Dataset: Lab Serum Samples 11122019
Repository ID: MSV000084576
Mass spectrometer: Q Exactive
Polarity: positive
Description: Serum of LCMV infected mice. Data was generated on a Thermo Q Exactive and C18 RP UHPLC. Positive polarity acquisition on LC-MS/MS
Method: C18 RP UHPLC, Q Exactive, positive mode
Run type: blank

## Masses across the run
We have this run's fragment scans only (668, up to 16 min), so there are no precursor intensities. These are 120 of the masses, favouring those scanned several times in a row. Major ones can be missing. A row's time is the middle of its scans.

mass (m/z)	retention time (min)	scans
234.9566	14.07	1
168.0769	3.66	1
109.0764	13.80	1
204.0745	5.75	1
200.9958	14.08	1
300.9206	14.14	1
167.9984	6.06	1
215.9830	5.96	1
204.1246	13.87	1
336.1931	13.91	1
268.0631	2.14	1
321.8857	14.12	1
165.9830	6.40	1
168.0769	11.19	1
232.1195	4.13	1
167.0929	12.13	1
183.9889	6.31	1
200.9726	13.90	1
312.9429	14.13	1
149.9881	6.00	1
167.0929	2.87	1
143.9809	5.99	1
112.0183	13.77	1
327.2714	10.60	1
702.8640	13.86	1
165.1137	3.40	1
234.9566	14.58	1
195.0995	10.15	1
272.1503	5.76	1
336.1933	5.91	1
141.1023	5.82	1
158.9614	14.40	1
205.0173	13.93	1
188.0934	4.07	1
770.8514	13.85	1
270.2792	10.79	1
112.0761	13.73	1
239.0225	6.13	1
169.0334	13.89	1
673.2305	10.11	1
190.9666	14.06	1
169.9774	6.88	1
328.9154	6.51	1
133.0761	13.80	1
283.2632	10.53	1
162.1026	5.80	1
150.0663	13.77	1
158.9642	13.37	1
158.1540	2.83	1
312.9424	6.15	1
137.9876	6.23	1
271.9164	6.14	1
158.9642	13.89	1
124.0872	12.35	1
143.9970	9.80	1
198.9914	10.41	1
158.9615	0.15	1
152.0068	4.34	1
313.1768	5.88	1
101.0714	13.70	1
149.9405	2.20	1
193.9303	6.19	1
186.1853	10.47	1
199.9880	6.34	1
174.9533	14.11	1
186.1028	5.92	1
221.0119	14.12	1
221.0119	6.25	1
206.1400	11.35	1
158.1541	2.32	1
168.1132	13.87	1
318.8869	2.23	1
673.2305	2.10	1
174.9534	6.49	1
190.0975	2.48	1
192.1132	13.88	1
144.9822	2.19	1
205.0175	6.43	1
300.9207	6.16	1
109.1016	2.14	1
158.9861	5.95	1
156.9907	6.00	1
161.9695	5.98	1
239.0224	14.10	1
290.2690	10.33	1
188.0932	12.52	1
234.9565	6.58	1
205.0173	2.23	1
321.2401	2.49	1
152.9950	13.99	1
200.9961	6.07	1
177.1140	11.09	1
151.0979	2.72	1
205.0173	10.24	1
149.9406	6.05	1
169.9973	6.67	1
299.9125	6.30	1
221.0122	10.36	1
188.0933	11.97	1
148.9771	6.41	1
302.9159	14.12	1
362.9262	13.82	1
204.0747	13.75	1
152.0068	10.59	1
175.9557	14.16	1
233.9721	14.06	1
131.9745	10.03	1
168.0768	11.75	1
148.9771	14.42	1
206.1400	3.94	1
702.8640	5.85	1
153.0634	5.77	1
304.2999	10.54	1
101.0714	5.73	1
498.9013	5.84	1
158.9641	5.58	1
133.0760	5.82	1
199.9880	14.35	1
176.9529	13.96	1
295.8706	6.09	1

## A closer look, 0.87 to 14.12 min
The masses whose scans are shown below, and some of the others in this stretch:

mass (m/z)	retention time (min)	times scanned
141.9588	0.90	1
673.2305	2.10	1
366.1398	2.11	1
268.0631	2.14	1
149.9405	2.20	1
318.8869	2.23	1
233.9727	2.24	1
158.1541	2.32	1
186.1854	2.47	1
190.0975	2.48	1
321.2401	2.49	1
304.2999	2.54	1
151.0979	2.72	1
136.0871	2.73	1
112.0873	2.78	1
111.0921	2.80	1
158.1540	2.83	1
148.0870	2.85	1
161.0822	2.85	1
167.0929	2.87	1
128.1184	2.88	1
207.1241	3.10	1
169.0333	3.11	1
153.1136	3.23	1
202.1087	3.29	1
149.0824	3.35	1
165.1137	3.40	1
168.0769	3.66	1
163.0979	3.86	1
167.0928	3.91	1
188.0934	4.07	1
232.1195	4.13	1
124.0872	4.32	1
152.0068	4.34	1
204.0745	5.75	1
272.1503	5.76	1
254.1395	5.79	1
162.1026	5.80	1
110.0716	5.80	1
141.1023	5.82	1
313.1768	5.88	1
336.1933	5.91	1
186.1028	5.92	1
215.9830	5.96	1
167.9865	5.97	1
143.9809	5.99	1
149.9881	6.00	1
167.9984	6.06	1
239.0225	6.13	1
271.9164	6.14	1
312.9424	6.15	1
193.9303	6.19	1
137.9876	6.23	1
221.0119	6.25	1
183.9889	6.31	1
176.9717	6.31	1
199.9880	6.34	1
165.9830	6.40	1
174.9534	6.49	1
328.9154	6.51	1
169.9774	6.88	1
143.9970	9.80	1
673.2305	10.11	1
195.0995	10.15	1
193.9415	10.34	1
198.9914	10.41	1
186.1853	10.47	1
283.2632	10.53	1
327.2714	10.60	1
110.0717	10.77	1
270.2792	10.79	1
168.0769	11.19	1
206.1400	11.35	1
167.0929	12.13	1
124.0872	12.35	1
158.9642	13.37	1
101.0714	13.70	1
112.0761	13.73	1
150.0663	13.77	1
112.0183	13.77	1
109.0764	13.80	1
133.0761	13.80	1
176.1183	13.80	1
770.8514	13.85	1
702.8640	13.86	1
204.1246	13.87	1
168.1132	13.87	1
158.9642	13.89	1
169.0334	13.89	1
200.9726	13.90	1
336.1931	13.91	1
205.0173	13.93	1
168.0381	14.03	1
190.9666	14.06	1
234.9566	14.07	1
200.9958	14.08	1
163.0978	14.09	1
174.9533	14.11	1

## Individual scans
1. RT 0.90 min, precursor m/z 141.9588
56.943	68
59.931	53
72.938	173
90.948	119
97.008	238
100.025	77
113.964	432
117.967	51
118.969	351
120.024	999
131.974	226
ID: Reads as inorganic or metal-containing ion.

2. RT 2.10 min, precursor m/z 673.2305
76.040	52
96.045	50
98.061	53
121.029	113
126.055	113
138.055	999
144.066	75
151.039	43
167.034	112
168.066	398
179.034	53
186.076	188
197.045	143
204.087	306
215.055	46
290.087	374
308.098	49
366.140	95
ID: Ion formula C25H41N2O19+; adduct and structure open. Class: Organooxygen compounds.
Candidates for C25H42N2O20 [M+H-H2O]+, with the chance of each:
  beta-Neup5Gc-(2->6)-Galp-(1->4)-GlcpNAc, CC(=O)NC1C(O)OC(CO)C(OC2OC(COC3(C(=O)O)CC(O)C(NC(=O)CO)C(C(O)C(O)CO)O3)C(O)C(O)C2O)C1O (9%)
  alpha-Neup5Gc-(2->3)-Galp-(1->4)-GlcNAcp, CC(=O)NC1C(O)OC(CO)C(OC2OC(CO)C(O)C(OC3(C(=O)O)CC(O)C(NC(=O)CO)C(C(O)C(O)CO)O3)C2O)C1O (4%)
  other (87%)
Assigned peaks:
  290.087: C11H16NO8+
  215.055: C9H11O6+
  204.087: C8H14NO5+
  197.045: C9H9O5+
  186.076: C8H12NO4+
  179.034: C9H7O4+
  168.066: C8H10NO3+
  167.034: C8H7O4+
  151.039: C8H7O3+
  144.066: C6H10NO3+
  138.055: C7H8NO2+
  126.055: C6H8NO2+
  121.029: C7H5O2+
  98.061: C5H8NO+
  96.045: C5H6NO+
  76.040: C2H6NO2+

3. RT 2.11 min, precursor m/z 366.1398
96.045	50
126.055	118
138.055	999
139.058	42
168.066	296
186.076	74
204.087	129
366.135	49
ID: Putatively Gal.beta.1-4GlcNAc (C14H25NO11, [M+H-H2O]+): CC(=O)NC1C(O)OC(CO)C(OC2OC(CO)C(O)C(O)C2O)C1O Stereochemistry is not determined.
Assigned peaks:
  204.087: C8H14NO5+
  186.076: C8H12NO4+
  168.066: C8H10NO3+
  138.055: C7H8NO2+
  126.055: C6H8NO2+

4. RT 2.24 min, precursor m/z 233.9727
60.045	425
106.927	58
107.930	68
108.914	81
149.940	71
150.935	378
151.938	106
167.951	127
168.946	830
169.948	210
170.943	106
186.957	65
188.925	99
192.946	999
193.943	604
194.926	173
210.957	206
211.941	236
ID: Reads as inorganic or metal-containing ion.

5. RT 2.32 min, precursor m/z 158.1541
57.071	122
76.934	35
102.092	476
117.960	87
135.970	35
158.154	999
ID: C9H20NO+; most likely C9H19NO as [M+H]+. No structure assigned.
Assigned peaks:
  158.154: precursor
  102.092: C5H12NO+
  57.071: C4H9+

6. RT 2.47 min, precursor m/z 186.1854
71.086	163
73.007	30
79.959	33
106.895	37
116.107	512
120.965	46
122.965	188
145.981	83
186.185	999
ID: C11H24NO+; most likely C11H23NO as [M+H]+. No structure assigned.
Candidates for C11H23NO [M+H]+, with the chance of each:
  CCC(C)CNC(=O)C(C)C(C)C (in silico) (15%)
  3-methyl-N-(2-methylbutyl)pentanamide, CCC(C)CNC(=O)CC(C)CC (6%)
  2,3-dimethyl-N-(3-methylbutyl)butanamide, CC(C)CCNC(=O)C(C)C(C)C (3%)
  N-[(2S)-2-methylbutyl]hexanamide, CCCCCC(=O)NCC(C)CC (3%)
  other (73%)
Assigned peaks:
  186.185: precursor
  116.107: C6H14NO+
  71.086: C5H11+

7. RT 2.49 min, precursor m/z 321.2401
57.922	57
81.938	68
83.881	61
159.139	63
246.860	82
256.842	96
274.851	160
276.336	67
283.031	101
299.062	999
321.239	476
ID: Reads as siloxane background ion.

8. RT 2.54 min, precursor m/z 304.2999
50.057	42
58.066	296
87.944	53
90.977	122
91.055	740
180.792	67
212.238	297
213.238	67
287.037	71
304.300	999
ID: Benzododecinium, CCCCCCCCCCCC[N+](C)(C)Cc1ccccc1 or a close isomer (C21H38N, [M]+). Class: Benzene and substituted derivatives.
Candidates for C21H38N [M]+, with the chance of each:
  Benzododecinium, CCCCCCCCCCCC[N+](C)(C)Cc1ccccc1 (47%)
  other (53%)
Assigned peaks:
  304.300: precursor
  212.238: C14H30N+
  91.055: C7H7+
  58.066: C3H8N+

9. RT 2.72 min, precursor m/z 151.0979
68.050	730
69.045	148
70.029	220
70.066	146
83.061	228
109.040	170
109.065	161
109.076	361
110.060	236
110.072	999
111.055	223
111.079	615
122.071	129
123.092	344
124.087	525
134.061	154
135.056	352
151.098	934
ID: Ion formula C7H11N4+; adduct and structure open.
Assigned peaks:
  151.098: precursor
  124.087: C6H10N3+
  122.071: C6H8N3+
  110.072: C5H8N3+
  109.076: C6H9N2+
  83.061: C4H7N2+
  70.066: C4H8N+
  69.045: C3H5N2+
  68.050: C4H6N+

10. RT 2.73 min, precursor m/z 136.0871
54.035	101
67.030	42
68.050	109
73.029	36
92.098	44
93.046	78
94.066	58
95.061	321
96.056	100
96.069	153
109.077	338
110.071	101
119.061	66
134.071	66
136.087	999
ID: Ion formula C7H10N3+; adduct and structure open.
Assigned peaks:
  136.087: precursor
  119.061: C7H7N2+
  110.071: C5H8N3+
  109.077: C6H9N2+
  96.056: C4H6N3+
  95.061: C5H7N2+
  94.066: C6H8N+
  93.046: C5H5N2+
  68.050: C4H6N+
  67.030: C3H3N2+
  54.035: C3H4N+

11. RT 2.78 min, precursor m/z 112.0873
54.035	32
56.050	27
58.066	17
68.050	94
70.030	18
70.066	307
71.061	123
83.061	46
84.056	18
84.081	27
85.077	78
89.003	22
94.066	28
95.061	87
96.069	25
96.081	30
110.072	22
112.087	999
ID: Ion formula C5H10N3+; adduct and structure open.
Assigned peaks:
  112.087: precursor
  95.061: C5H7N2+
  85.077: C4H9N2+
  84.056: C3H6N3+
  83.061: C4H7N2+
  71.061: C3H7N2+
  70.066: C4H8N+
  68.050: C4H6N+
  58.066: C3H8N+
  56.050: C3H6N+
  54.035: C3H4N+

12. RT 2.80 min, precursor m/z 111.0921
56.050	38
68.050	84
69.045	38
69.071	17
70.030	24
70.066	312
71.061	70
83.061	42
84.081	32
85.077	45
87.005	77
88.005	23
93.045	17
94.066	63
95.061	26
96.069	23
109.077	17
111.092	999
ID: Ion formula C6H11N2+; adduct and structure open.
Assigned peaks:
  111.092: precursor
  95.061: C5H7N2+
  94.066: C6H8N+
  85.077: C4H9N2+
  84.081: C5H10N+
  83.061: C4H7N2+
  71.061: C3H7N2+
  70.066: C4H8N+
  69.071: C5H9+
  69.045: C3H5N2+
  68.050: C4H6N+
  56.050: C3H6N+

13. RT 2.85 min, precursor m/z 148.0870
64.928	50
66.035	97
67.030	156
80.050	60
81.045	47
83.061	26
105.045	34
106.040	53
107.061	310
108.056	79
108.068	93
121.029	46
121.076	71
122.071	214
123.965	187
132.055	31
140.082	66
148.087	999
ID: Ion formula C8H10N3+; adduct and structure open.
Assigned peaks:
  148.087: precursor
  132.055: C7H6N3+
  122.071: C6H8N3+
  121.076: C7H9N2+
  108.068: C6H8N2+•
  108.056: C5H6N3+
  107.061: C6H7N2+
  106.040: C5H4N3+
  105.045: C6H5N2+
  83.061: C4H7N2+
  81.045: C4H5N2+
  80.050: C5H6N+
  67.030: C3H3N2+
  66.035: C4H4N+

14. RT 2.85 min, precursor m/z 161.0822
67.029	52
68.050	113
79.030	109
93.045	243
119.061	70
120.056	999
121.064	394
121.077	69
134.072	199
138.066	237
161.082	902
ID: Ion formula C8H9N4+; adduct and structure open.
Assigned peaks:
  161.082: precursor
  134.072: C7H8N3+
  121.077: C7H9N2+
  121.064: C6H7N3+•
  120.056: C6H6N3+
  119.061: C7H7N2+
  93.045: C5H5N2+
  79.030: C4H3N2+
  68.050: C4H6N+
  67.029: C3H3N2+

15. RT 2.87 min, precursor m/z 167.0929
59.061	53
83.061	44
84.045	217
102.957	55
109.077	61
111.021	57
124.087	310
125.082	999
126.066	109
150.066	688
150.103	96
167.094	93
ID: C7H11N4O+; most likely C7H10N4O as [M+H]+. No structure assigned.
Candidates for C7H10N4O [M+H]+, with the chance of each:
  N-(2-amino-6-methylpyrimidin-4-yl)acetamide, CC(=O)Nc1cc(C)nc(N)n1 (12%)
  CC(=O)Nc1nc(C)nc(C)n1 (in silico) (7%)
  other (81%)
Assigned peaks:
  167.094: precursor
  150.066: C7H8N3O+
  126.066: C5H8N3O+
  125.082: C5H9N4+
  124.087: C6H10N3+
  109.077: C6H9N2+
  84.045: C4H6NO+
  83.061: C4H7N2+
  59.061: C2H7N2+

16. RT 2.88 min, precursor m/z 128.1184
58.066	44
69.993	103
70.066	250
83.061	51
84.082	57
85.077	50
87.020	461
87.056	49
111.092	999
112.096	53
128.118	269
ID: Ion formula C6H14N3+; adduct and structure open.
Candidates for C6H13N3 [M+H]+, with the chance of each:
  (2-methyl-1,4,5,6-tetrahydropyrimidin-6-yl)methanamine, CC1=NCCC(CN)N1 (6%)
  3-(3-aminopropylamino)propanenitrile, N#CCCNCCCN (6%)
  other (88%)
Assigned peaks:
  128.118: precursor
  111.092: C6H11N2+
  85.077: C4H9N2+
  84.082: C5H10N+
  83.061: C4H7N2+
  70.066: C4H8N+
  58.066: C3H8N+

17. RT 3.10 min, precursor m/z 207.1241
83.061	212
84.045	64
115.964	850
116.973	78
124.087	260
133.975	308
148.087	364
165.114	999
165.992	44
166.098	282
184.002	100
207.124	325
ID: Ion formula C10H15N4O+; adduct and structure open.
Assigned peaks:
  207.124: precursor
  166.098: C8H12N3O+
  165.114: C8H13N4+
  148.087: C8H10N3+
  124.087: C6H10N3+
  84.045: C4H6NO+
  83.061: C4H7N2+

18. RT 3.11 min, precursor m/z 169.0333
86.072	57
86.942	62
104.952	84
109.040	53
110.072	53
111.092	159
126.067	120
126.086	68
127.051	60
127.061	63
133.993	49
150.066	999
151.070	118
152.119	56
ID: Unknown.

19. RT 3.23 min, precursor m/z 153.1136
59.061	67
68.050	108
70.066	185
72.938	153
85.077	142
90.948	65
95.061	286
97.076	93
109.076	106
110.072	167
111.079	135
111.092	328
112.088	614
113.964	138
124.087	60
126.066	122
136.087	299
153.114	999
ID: Ion formula C7H13N4+; adduct and structure open.
Assigned peaks:
  153.114: precursor
  136.087: C7H10N3+
  124.087: C6H10N3+
  112.088: C5H10N3+
  111.092: C6H11N2+
  110.072: C5H8N3+
  109.076: C6H9N2+
  97.076: C5H9N2+
  95.061: C5H7N2+
  85.077: C4H9N2+
  70.066: C4H8N+
  68.050: C4H6N+
  59.061: C2H7N2+

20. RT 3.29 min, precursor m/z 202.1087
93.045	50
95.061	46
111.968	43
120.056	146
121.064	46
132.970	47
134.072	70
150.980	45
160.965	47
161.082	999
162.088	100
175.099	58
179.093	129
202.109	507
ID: Ion formula C10H12N5+; adduct and structure open.
Assigned peaks:
  202.109: precursor
  175.099: C9H11N4+
  161.082: C8H9N4+
  134.072: C7H8N3+
  120.056: C6H6N3+
  95.061: C5H7N2+
  93.045: C5H5N2+

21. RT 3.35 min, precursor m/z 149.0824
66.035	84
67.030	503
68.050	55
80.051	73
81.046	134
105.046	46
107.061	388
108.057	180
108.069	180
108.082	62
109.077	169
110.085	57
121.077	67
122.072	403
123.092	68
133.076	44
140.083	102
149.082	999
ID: Ion formula C7H9N4+; adduct and structure open.
Assigned peaks:
  149.082: precursor
  122.072: C6H8N3+
  109.077: C6H9N2+
  108.069: C6H8N2+•
  108.057: C5H6N3+
  107.061: C6H7N2+
  105.046: C6H5N2+
  81.046: C4H5N2+
  80.051: C5H6N+
  68.050: C4H6N+
  67.030: C3H3N2+
  66.035: C4H4N+

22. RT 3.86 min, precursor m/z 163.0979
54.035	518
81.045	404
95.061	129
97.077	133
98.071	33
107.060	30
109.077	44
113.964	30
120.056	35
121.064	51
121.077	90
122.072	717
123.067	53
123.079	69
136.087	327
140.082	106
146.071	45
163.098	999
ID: Ion formula C8H11N4+; adduct and structure open.
Assigned peaks:
  163.098: precursor
  146.071: C8H8N3+
  136.087: C7H10N3+
  123.067: C5H7N4+
  122.072: C6H8N3+
  121.077: C7H9N2+
  120.056: C6H6N3+
  109.077: C6H9N2+
  107.060: C6H7N2+
  98.071: C4H8N3+
  97.077: C5H9N2+
  95.061: C5H7N2+
  81.045: C4H5N2+
  54.035: C3H4N+

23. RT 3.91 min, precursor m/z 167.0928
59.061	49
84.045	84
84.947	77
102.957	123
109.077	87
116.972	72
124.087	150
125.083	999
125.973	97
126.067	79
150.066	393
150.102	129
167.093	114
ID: C7H11N4O+; most likely C7H10N4O as [M+H]+. No structure assigned.
Candidates for C7H10N4O [M+H]+, with the chance of each:
  N-(2-amino-6-methylpyrimidin-4-yl)acetamide, CC(=O)Nc1cc(C)nc(N)n1 (12%)
  CC(=O)Nc1nc(C)nc(C)n1 (in silico) (7%)
  other (81%)
Assigned peaks:
  167.093: precursor
  150.066: C7H8N3O+
  126.067: C5H8N3O+
  125.083: C5H9N4+
  124.087: C6H10N3+
  109.077: C6H9N2+
  84.045: C4H6NO+
  59.061: C2H7N2+

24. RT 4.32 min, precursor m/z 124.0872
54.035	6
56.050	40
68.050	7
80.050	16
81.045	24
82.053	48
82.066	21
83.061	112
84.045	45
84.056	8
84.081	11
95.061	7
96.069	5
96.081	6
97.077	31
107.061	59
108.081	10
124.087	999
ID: Ion formula C6H10N3+; adduct and structure open.
Assigned peaks:
  124.087: precursor
  107.061: C6H7N2+
  97.077: C5H9N2+
  95.061: C5H7N2+
  84.081: C5H10N+
  84.056: C3H6N3+
  83.061: C4H7N2+
  82.066: C5H8N+
  81.045: C4H5N2+
  80.050: C5H6N+
  68.050: C4H6N+
  56.050: C3H6N+
  54.035: C3H4N+

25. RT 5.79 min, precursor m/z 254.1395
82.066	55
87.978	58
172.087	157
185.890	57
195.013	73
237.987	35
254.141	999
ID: Small ions: 172.087 C10H10N3+, 82.066 C5H8N+.

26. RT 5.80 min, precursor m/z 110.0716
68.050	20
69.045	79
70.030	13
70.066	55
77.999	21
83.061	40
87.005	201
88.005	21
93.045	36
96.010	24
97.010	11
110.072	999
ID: Best ion formula, uncertain: C5H8N3+.

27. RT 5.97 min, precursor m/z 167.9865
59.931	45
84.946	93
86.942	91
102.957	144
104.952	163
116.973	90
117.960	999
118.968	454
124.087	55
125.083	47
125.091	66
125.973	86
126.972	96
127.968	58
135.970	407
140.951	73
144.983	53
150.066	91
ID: Reads as inorganic or metal-containing ion.

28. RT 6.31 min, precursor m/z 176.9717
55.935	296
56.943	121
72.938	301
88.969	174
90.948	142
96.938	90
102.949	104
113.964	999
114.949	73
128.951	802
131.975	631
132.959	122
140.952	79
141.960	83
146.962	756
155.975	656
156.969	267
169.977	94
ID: Reads as inorganic or metal-containing ion.

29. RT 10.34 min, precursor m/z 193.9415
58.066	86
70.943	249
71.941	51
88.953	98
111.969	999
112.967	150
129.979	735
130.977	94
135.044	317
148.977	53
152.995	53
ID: Reads as inorganic or metal-containing ion.

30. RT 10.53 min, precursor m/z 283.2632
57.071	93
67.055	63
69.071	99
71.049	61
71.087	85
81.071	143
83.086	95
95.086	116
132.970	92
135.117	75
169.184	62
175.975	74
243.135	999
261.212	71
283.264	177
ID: C18H35O2+; most likely C18H34O2 as [M+H]+. No structure assigned. Some main peaks are unassigned, so the spectrum may be mixed.

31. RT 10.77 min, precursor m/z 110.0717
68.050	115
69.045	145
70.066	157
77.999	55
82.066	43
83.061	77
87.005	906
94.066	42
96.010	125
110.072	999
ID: C5H8N3+; most likely C5H7N3 as [M+H]+. No structure assigned.

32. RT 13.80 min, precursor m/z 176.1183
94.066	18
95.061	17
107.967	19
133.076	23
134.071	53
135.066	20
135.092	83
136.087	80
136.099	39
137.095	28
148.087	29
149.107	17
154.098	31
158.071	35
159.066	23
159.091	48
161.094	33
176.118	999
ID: Ion formula C10H14N3+; adduct and structure open. A better scan would help confirm this.
Assigned peaks:
  176.118: precursor
  159.091: C10H11N2+
  149.107: C9H13N2+
  148.087: C8H10N3+
  137.095: C7H11N3+•
  136.099: C8H12N2+•
  136.087: C7H10N3+
  135.092: C8H11N2+
  134.071: C7H8N3+
  133.076: C8H9N2+
  95.061: C5H7N2+
  94.066: C6H8N+

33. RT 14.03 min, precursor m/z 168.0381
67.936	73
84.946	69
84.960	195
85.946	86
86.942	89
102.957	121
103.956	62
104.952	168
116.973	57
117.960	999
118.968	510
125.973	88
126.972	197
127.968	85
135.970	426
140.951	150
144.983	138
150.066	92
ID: Reads as inorganic or metal-containing ion.

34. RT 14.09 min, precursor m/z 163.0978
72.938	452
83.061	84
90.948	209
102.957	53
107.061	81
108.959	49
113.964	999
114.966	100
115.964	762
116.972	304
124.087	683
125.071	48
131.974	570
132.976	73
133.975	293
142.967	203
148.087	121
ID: Best ion formula, uncertain: C8H11N4+. The call may need more than this one scan. Some main peaks are unassigned, so the spectrum may be mixed.

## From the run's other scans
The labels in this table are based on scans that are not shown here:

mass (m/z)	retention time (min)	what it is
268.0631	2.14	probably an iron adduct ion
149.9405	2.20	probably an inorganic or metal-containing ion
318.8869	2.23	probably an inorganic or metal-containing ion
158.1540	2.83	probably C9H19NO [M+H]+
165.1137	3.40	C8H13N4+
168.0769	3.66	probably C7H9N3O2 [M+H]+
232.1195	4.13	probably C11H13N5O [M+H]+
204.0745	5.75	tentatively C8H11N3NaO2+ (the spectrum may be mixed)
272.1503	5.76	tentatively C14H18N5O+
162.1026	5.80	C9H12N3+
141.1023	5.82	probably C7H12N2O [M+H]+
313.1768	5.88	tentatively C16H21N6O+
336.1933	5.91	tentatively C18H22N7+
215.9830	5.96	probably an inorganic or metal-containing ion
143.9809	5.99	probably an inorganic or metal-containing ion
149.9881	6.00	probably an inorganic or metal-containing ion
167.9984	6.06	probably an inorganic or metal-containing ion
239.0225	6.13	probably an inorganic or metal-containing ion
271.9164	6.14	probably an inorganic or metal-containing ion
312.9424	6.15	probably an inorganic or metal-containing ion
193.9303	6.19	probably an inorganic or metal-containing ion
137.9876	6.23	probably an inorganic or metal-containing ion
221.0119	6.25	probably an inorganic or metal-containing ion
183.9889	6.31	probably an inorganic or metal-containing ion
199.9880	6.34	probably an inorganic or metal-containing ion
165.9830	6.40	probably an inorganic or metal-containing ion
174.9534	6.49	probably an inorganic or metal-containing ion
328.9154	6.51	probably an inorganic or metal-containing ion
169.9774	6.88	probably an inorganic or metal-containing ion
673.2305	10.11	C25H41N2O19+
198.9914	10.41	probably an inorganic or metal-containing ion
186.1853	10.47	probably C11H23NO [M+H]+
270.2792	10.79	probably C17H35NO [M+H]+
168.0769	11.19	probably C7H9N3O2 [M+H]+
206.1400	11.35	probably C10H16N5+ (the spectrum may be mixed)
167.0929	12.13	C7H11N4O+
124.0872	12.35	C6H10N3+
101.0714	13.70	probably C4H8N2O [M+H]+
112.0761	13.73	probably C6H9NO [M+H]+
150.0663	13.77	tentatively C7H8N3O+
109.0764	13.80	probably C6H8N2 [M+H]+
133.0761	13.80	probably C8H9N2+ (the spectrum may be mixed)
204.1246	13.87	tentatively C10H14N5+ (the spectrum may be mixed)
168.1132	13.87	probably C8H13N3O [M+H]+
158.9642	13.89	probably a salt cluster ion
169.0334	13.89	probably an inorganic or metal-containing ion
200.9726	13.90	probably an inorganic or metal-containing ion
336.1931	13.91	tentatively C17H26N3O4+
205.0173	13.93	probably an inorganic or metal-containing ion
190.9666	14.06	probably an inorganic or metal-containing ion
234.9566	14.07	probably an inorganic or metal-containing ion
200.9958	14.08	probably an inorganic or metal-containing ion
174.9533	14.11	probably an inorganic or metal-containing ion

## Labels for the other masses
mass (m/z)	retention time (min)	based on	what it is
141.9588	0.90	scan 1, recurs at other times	probably an inorganic or metal-containing ion (perhaps background, or a peak's tail)
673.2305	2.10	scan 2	C25H41N2O19+
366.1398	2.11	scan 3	putatively Gal.beta.1-4GlcNAc or an isomer, C14H25NO11 [M+H-H2O]+
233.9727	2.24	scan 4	probably an inorganic or metal-containing ion
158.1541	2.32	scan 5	probably C9H19NO [M+H]+
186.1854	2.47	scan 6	probably C11H23NO [M+H]+
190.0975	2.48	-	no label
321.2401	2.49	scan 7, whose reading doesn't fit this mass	no label
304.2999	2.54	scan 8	Benzododecinium or an isomer, C21H38N [M]+, usually a lab contaminant
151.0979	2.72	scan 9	C7H11N4+
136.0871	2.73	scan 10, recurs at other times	C7H10N3+ (perhaps background, or a peak's tail)
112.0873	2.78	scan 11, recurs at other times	C5H10N3+ (perhaps background, or a peak's tail)
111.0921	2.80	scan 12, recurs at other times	C6H11N2+ (perhaps background, or a peak's tail)
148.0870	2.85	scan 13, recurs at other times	C8H10N3+ (perhaps background, or a peak's tail)
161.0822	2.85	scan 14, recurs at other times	C8H9N4+ (perhaps background, or a peak's tail)
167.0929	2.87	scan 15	probably C7H10N4O [M+H]+
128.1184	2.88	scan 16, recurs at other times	C6H14N3+ (perhaps background, or a peak's tail)
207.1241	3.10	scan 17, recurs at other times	C10H15N4O+ (perhaps background, or a peak's tail)
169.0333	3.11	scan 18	no label
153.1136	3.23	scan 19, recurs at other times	C7H13N4+ (perhaps background, or a peak's tail)
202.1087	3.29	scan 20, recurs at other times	C10H12N5+ (perhaps background, or a peak's tail)
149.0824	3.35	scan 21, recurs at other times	C7H9N4+ (perhaps background, or a peak's tail)
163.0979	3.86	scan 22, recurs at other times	C8H11N4+ (perhaps background, or a peak's tail)
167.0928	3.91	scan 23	probably C7H10N4O [M+H]+
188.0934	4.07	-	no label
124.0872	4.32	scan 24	C6H10N3+
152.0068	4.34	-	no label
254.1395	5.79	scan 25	no label
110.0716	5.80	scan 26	tentatively C5H8N3+
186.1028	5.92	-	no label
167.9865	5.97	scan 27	probably an inorganic or metal-containing ion
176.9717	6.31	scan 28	probably an inorganic or metal-containing ion
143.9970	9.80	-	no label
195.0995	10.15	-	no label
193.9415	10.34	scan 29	probably an inorganic or metal-containing ion
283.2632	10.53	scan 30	probably C18H34O2 [M+H]+ (the spectrum may be mixed)
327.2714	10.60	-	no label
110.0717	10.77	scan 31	probably C5H7N3 [M+H]+
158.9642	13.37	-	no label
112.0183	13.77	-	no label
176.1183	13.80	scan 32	probably C10H14N3+
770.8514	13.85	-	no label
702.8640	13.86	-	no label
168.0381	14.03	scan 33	probably an inorganic or metal-containing ion
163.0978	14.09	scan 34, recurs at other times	tentatively C8H11N4+ (the spectrum may be mixed) (perhaps background, or a peak's tail)